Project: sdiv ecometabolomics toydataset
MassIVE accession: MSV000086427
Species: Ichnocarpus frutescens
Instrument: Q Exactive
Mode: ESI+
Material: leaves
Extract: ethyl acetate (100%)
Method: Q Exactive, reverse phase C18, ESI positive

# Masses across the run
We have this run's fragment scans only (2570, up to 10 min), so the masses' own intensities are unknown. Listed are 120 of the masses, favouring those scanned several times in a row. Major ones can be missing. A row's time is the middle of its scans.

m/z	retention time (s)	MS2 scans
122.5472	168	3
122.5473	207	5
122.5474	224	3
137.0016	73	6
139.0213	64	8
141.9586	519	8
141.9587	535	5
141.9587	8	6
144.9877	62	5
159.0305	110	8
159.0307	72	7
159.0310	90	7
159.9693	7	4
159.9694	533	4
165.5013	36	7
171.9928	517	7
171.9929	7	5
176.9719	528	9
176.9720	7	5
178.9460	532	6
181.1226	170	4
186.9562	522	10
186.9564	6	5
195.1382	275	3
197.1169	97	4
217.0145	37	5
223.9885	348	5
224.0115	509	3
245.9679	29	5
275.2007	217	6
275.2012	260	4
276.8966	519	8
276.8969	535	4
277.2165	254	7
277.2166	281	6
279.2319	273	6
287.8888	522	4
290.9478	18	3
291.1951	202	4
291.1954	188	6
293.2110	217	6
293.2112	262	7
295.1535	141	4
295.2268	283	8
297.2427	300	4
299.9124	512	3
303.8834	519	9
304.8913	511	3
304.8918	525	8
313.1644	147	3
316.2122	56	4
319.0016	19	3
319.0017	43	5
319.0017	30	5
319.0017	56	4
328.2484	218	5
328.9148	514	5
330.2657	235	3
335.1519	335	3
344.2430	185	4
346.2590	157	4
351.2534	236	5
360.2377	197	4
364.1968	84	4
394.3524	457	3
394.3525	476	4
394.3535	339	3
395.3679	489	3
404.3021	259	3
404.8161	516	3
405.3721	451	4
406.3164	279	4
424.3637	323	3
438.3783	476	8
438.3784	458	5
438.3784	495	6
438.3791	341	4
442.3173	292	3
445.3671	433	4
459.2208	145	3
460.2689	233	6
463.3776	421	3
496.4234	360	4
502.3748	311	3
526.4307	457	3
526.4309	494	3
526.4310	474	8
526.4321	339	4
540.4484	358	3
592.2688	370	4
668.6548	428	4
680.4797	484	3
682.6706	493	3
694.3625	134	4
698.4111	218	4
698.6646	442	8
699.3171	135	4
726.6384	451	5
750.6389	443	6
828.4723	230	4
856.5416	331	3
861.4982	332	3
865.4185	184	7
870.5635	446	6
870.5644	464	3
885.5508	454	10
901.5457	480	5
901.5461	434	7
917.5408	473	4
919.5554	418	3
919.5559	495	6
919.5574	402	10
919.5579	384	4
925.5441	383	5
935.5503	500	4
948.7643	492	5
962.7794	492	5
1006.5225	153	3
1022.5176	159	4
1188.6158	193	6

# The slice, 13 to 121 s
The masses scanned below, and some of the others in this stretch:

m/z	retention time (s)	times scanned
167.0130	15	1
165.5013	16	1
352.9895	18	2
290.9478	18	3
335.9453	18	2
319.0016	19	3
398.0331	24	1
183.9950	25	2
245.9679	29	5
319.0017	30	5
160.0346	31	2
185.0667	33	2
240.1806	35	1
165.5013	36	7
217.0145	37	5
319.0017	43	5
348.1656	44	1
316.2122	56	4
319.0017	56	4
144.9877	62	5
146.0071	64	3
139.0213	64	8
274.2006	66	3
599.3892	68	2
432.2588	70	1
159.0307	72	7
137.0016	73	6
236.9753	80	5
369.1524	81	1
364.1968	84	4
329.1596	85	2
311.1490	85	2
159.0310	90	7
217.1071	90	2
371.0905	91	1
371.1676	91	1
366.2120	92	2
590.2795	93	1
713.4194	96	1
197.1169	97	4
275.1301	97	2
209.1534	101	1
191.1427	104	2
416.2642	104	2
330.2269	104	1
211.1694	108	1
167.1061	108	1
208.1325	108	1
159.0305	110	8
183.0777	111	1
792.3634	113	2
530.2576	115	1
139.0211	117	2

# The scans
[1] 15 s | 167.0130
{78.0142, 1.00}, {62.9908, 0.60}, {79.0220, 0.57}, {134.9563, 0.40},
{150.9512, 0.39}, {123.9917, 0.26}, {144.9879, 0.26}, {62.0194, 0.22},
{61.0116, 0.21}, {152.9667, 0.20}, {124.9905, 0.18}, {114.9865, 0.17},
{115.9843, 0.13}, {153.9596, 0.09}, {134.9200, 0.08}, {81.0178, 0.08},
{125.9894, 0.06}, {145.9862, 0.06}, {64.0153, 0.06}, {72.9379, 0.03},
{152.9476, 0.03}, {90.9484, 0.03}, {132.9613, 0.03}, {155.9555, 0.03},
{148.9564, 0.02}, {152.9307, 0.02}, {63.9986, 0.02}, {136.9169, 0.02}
Reads as inorganic or metal-containing ion. A better scan would help confirm this.

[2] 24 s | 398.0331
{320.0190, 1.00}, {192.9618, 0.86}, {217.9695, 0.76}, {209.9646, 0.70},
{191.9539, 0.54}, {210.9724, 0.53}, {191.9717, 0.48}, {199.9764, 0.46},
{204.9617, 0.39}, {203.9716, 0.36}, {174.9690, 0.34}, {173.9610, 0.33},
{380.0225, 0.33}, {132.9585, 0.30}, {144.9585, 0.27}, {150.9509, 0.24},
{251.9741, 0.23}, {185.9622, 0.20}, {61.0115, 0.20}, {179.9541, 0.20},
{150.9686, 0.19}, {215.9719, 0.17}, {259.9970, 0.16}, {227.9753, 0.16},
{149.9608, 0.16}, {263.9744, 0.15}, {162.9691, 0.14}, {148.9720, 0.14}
Losses from the precursor: H2O to 380.0225, C6H10O4 to 251.9741, C6H12O6 to 217.9695. Tentative formulas, best first: C11H18N3O7P2S+ 0.09; C14H17NNaO7S2+ 0.08.

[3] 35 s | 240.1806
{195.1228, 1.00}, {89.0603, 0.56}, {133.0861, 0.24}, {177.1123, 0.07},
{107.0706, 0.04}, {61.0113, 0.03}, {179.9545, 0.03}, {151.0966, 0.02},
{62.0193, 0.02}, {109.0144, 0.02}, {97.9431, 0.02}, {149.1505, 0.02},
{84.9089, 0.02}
Losses from the precursor: C2H7N to 195.1228. Likely 3,6,9,12-Tetraoxatetradecan-1-ol, CCOCCOCCOCCOCCO (C10H22O5, [M+NH4]+). Likely class: Organooxygen compounds.
Structure candidates for C10H22O5 [M+NH4]+, most likely first: 3,6,9,12-Tetraoxatetradecan-1-ol, CCOCCOCCOCCOCCO, p=0.72 | not listed, p=0.28

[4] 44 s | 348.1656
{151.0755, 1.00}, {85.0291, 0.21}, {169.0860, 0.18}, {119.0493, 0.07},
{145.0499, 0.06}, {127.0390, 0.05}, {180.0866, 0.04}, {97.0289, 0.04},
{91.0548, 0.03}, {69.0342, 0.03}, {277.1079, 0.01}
[M+NH4]+ of C15H22O8; probably COc1cc(CCO)ccc1OC1OC(CO)C(O)C(O)C1O or a near isomer.
Structure candidates for C15H22O8 [M+NH4]+, most likely first: COc1cc(CCO)ccc1OC1OC(CO)C(O)C(O)C1O, p=0.12 | COc1cc(CCOC2OC(CO)C(O)C(O)C2O)ccc1O, p=0.08 | COc1ccc(CCO)cc1OC1OC(CO)C(O)C(O)C1O (in silico), p=0.03 | not listed, p=0.77

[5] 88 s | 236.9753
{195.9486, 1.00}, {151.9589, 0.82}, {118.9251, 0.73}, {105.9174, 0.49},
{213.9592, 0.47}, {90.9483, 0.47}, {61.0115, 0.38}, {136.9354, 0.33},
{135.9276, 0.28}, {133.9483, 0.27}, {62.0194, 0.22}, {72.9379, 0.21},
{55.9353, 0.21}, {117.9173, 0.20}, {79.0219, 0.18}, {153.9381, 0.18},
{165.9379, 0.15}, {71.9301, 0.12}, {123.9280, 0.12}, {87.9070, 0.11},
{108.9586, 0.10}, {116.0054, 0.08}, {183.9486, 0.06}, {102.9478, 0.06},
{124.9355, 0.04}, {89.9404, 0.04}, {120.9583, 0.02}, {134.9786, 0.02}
Reads as inorganic or metal-containing ion.

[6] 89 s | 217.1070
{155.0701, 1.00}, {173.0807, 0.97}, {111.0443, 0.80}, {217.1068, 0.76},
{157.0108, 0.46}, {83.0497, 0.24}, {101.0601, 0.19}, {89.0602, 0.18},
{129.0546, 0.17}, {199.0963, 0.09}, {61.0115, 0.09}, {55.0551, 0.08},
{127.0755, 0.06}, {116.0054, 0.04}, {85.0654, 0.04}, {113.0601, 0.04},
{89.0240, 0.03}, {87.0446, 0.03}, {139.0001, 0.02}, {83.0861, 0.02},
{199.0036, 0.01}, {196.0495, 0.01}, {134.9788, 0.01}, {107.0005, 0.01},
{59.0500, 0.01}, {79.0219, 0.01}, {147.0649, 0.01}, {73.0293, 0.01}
Tentative composition C10H17O5+.

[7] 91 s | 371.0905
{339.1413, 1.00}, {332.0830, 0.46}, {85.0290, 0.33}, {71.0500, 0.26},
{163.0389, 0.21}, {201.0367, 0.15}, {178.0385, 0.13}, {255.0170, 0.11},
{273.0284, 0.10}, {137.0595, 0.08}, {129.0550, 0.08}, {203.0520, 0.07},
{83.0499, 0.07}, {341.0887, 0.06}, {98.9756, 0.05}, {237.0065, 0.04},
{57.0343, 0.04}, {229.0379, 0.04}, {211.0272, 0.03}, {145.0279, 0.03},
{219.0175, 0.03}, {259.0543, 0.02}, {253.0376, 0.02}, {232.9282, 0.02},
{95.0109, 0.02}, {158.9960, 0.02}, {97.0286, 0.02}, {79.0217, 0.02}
By mass alone: 85.0290 C4H5O2+, 83.0499 C5H7O+, 71.0500 C4H7O+.

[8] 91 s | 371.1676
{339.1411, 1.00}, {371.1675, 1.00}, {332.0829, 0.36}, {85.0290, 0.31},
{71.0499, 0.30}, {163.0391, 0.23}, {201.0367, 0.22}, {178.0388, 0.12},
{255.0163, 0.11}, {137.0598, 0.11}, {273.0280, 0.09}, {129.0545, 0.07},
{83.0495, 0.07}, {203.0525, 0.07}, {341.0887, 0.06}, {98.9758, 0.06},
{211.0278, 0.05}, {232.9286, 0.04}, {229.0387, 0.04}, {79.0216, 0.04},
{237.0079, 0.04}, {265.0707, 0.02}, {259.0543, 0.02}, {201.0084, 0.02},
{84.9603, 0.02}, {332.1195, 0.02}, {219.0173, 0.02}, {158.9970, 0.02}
Losses from the precursor: CH4O to 339.1411. Tentative composition C16H28NaO8+.

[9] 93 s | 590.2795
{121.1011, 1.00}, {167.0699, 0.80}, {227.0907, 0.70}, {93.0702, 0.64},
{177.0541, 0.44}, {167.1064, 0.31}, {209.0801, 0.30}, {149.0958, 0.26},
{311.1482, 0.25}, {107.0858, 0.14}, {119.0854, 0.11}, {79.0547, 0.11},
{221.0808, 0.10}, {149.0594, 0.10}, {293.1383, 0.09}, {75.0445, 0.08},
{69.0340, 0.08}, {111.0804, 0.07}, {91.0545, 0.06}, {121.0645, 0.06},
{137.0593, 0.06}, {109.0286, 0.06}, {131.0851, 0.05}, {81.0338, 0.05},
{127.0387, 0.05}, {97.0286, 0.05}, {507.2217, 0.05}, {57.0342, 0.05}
Ion C27H44NO13+, likely [M+NH4]+ of C27H40O13; structure open.
Structure candidates for C27H40O13 [M+NH4]+, most likely first: COC(=O)C1=COC(OC2OC(CO)C(O)C(O)C2O)C2C(C)CC(OC(=O)C(C)=CCCC(C)=CCO)C12O, p=0.15 | C=CC(C)(O)CCC=C(C)C(=O)OCC1OC(OCC(O)C(O)c2cc(OC)c(O)c(OC)c2)C(O)C(O)C1O, p=0.11 | not listed, p=0.74

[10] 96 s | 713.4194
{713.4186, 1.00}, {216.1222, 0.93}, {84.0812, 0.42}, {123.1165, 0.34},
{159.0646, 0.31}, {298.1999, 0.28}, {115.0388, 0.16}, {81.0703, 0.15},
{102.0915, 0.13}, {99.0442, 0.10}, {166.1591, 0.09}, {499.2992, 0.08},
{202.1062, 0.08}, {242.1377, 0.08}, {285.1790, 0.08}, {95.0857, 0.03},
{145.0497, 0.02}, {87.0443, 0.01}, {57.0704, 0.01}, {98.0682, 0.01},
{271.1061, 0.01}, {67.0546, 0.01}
Tentative composition C36H61N2O12+.

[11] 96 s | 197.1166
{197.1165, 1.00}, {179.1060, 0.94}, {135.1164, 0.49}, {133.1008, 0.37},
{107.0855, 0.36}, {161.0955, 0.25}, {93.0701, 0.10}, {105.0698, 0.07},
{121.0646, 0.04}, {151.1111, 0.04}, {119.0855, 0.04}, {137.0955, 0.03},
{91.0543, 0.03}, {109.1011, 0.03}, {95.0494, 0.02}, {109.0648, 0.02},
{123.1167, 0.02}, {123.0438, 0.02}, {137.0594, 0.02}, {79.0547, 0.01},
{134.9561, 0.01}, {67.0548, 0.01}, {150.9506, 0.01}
Level 2: Loliolide | C11H16O3 | [M+H]+ | CC1(C)CC(O)CC2(C)OC(=O)C=C12. Class: Organoheterocyclic compounds / Benzofurans.

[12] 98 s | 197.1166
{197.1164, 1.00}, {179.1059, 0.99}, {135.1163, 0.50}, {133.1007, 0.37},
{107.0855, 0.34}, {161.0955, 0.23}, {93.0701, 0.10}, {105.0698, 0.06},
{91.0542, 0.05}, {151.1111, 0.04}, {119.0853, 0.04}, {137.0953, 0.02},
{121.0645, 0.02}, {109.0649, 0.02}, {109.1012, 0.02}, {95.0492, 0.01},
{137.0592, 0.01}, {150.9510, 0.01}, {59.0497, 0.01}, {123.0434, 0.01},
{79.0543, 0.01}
Level 2: Loliolide | C11H16O3 | [M+H]+ | C1(O)CC(C)(C)C2=CC(=O)OC2(C)C1. Compound class: Organoheterocyclic compounds > Benzofurans.

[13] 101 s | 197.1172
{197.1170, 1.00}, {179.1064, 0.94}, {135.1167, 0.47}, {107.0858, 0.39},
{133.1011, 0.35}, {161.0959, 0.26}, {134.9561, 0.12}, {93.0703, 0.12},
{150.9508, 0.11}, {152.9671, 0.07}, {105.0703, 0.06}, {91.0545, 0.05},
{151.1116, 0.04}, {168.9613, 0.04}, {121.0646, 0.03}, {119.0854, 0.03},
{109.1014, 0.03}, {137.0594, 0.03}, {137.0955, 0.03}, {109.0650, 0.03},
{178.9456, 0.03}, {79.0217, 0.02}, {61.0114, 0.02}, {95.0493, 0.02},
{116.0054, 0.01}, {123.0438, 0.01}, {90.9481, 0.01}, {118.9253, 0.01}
Putatively Loliolide (C11H16O3, [M+H]+): CC1(C)CC(O)CC2(C)OC(=O)C=C12

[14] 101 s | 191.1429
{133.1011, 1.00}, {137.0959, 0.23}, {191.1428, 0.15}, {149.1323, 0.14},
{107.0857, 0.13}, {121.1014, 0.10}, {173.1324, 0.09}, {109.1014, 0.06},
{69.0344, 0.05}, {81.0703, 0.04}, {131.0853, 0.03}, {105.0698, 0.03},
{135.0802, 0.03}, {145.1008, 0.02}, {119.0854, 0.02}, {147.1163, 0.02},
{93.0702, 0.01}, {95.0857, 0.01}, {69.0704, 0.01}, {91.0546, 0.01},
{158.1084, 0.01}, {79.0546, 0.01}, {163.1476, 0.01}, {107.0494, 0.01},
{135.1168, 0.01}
Ion formula C13H19O+; adduct and structure open.

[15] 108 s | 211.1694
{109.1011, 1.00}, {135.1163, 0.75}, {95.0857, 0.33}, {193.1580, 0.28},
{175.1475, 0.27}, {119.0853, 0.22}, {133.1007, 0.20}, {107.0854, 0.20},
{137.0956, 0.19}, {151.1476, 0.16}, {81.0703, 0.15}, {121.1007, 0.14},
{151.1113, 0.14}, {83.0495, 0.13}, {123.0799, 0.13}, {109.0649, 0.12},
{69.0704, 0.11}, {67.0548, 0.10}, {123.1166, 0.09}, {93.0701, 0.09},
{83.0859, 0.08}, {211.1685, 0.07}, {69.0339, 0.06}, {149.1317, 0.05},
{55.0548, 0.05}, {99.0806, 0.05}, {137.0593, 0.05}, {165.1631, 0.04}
Level 3: related to the [M+H-H2O]+ ion of 12-Hydroxy lauric acid, O=C(O)CCCCCCCCCCCO, with +C (+12.0000 Da). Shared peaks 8, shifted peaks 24. Ion formula C13H23O2+. The scaffold is a hypothesis.

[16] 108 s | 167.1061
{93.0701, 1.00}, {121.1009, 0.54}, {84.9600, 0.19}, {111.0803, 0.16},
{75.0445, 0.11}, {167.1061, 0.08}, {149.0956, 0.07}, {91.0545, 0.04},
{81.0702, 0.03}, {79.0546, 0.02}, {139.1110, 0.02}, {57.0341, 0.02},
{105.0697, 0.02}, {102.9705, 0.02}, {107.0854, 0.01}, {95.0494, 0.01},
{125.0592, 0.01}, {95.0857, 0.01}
Ion formula C10H15O2+; adduct and structure open.

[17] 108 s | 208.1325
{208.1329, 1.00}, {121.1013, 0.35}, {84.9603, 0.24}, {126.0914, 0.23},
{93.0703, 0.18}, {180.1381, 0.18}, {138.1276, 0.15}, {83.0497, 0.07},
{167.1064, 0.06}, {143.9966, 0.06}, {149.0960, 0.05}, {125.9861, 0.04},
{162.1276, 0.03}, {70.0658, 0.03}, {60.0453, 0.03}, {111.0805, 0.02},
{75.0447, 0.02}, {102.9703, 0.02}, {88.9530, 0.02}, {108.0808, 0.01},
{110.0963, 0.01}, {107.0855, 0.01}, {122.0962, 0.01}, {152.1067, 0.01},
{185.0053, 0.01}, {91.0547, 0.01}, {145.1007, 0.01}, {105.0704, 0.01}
Ion formula C12H18NO2+; adduct and structure open.

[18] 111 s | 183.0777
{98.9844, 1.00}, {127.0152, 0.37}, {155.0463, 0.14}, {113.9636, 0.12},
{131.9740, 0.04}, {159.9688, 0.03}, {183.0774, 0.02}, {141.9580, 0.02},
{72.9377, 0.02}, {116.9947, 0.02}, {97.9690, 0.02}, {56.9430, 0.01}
Best structure, with high confidence: Triethyl phosphate, CCOP(=O)(OCC)OCC (C6H15O4P, [M+H]+). Likely class: Organic phosphoric acids and derivatives.
Structure candidates for C6H15O4P [M+H]+, most likely first: Triethyl phosphate, CCOP(=O)(OCC)OCC, p=0.97 | not listed, p=0.03

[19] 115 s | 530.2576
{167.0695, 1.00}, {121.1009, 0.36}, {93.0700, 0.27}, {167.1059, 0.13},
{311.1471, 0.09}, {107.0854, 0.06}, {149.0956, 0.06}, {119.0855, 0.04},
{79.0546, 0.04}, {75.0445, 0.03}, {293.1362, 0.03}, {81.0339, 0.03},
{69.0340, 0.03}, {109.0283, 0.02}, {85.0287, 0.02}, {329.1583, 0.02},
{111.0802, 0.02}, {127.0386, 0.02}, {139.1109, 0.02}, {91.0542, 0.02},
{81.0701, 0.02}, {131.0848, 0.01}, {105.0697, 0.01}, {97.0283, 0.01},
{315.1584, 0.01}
Ion C25H40NO11+, likely [M+NH4]+ of C25H36O11; structure open.

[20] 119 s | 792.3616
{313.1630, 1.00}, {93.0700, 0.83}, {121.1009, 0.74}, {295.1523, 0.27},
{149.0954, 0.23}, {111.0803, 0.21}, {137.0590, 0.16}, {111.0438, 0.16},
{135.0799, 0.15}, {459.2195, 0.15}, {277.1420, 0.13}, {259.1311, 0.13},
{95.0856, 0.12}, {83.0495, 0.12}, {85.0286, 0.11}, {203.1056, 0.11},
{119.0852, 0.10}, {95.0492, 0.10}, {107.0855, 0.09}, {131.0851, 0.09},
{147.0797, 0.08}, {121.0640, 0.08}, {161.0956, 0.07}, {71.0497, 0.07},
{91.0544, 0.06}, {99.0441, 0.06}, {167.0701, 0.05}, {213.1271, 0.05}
By mass alone: 121.1009 C9H13+, 119.0852 C9H11+, 95.0856 C7H11+, 93.0700 C7H9+, 85.0286 C4H5O2+.

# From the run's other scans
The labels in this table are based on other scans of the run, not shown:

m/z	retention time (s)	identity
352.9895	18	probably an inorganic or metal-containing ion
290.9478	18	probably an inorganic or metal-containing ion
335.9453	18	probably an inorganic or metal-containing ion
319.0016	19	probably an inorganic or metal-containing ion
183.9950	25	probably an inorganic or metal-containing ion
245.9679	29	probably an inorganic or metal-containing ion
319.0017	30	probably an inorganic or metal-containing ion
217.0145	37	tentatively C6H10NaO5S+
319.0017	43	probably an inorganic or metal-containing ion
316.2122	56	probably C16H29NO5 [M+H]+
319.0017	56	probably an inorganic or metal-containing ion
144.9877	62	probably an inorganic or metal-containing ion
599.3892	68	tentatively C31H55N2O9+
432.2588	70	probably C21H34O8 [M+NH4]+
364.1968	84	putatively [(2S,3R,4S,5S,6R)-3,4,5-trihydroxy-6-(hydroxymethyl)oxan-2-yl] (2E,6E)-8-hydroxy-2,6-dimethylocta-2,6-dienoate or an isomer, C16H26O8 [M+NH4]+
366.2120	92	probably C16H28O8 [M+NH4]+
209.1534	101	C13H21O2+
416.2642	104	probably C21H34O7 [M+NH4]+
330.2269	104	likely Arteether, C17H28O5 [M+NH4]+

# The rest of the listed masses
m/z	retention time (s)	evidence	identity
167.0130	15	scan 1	probably an inorganic or metal-containing ion
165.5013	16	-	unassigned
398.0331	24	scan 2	unassigned
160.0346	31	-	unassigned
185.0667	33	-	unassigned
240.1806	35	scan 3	likely 3,6,9,12-Tetraoxatetradecan-1-ol, C10H22O5 [M+NH4]+, usually a lab contaminant
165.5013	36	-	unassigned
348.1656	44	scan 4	likely COc1cc(CCO)ccc1OC1OC(CO)C(O)C(O)C1O or an isomer, C15H22O8 [M+NH4]+
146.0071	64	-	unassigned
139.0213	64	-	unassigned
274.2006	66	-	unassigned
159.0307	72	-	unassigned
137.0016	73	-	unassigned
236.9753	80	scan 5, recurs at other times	probably an inorganic or metal-containing ion (perhaps background, or a peak's tail)
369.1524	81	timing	probably [M+Na]+ of the molecule that gives 364.1968 (C16H26O8)
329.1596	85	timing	probably [M+H-H2O]+ of the molecule that gives 364.1968 (C16H26O8)
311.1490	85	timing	probably [M+H-2H2O]+ of the molecule that gives 364.1968 (C16H26O8)
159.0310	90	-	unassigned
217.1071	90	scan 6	tentatively C10H17O5+
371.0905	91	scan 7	unassigned
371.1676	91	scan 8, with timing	probably [M+Na]+ of the molecule that gives 366.2120 (C16H28O8)
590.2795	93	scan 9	probably C27H40O13 [M+NH4]+
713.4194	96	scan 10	tentatively C36H61N2O12+
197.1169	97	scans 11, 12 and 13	putatively Loliolide, C11H16O3 [M+H]+
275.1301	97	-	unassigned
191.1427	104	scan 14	C13H19O+
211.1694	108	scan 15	C13H23O2+
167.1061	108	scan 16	C10H15O2+
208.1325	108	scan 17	C12H18NO2+
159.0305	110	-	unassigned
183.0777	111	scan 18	Triethyl phosphate, C6H15O4P [M+H]+, usually a lab contaminant
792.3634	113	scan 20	unassigned
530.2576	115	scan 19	probably C25H36O11 [M+NH4]+
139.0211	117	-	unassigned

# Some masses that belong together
- At 84 s, 4 masses probably come from one molecule, putatively [(2S,3R,4S,5S,6R)-3,4,5-trihydroxy-6-(hydroxymethyl)oxan-2-yl] (2E,6E)-8-hydroxy-2,6-dimethylocta-2,6-dienoate or an isomer (C16H26O8): 364.1968 [M+NH4]+, 369.1524 [M+Na]+, 329.1596 [M+H-H2O]+ and 311.1490 [M+H-2H2O]+.
- At 92 s, 2 masses probably come from one molecule, C16H28O8: 366.2120 [M+NH4]+ and 371.1676 [M+Na]+.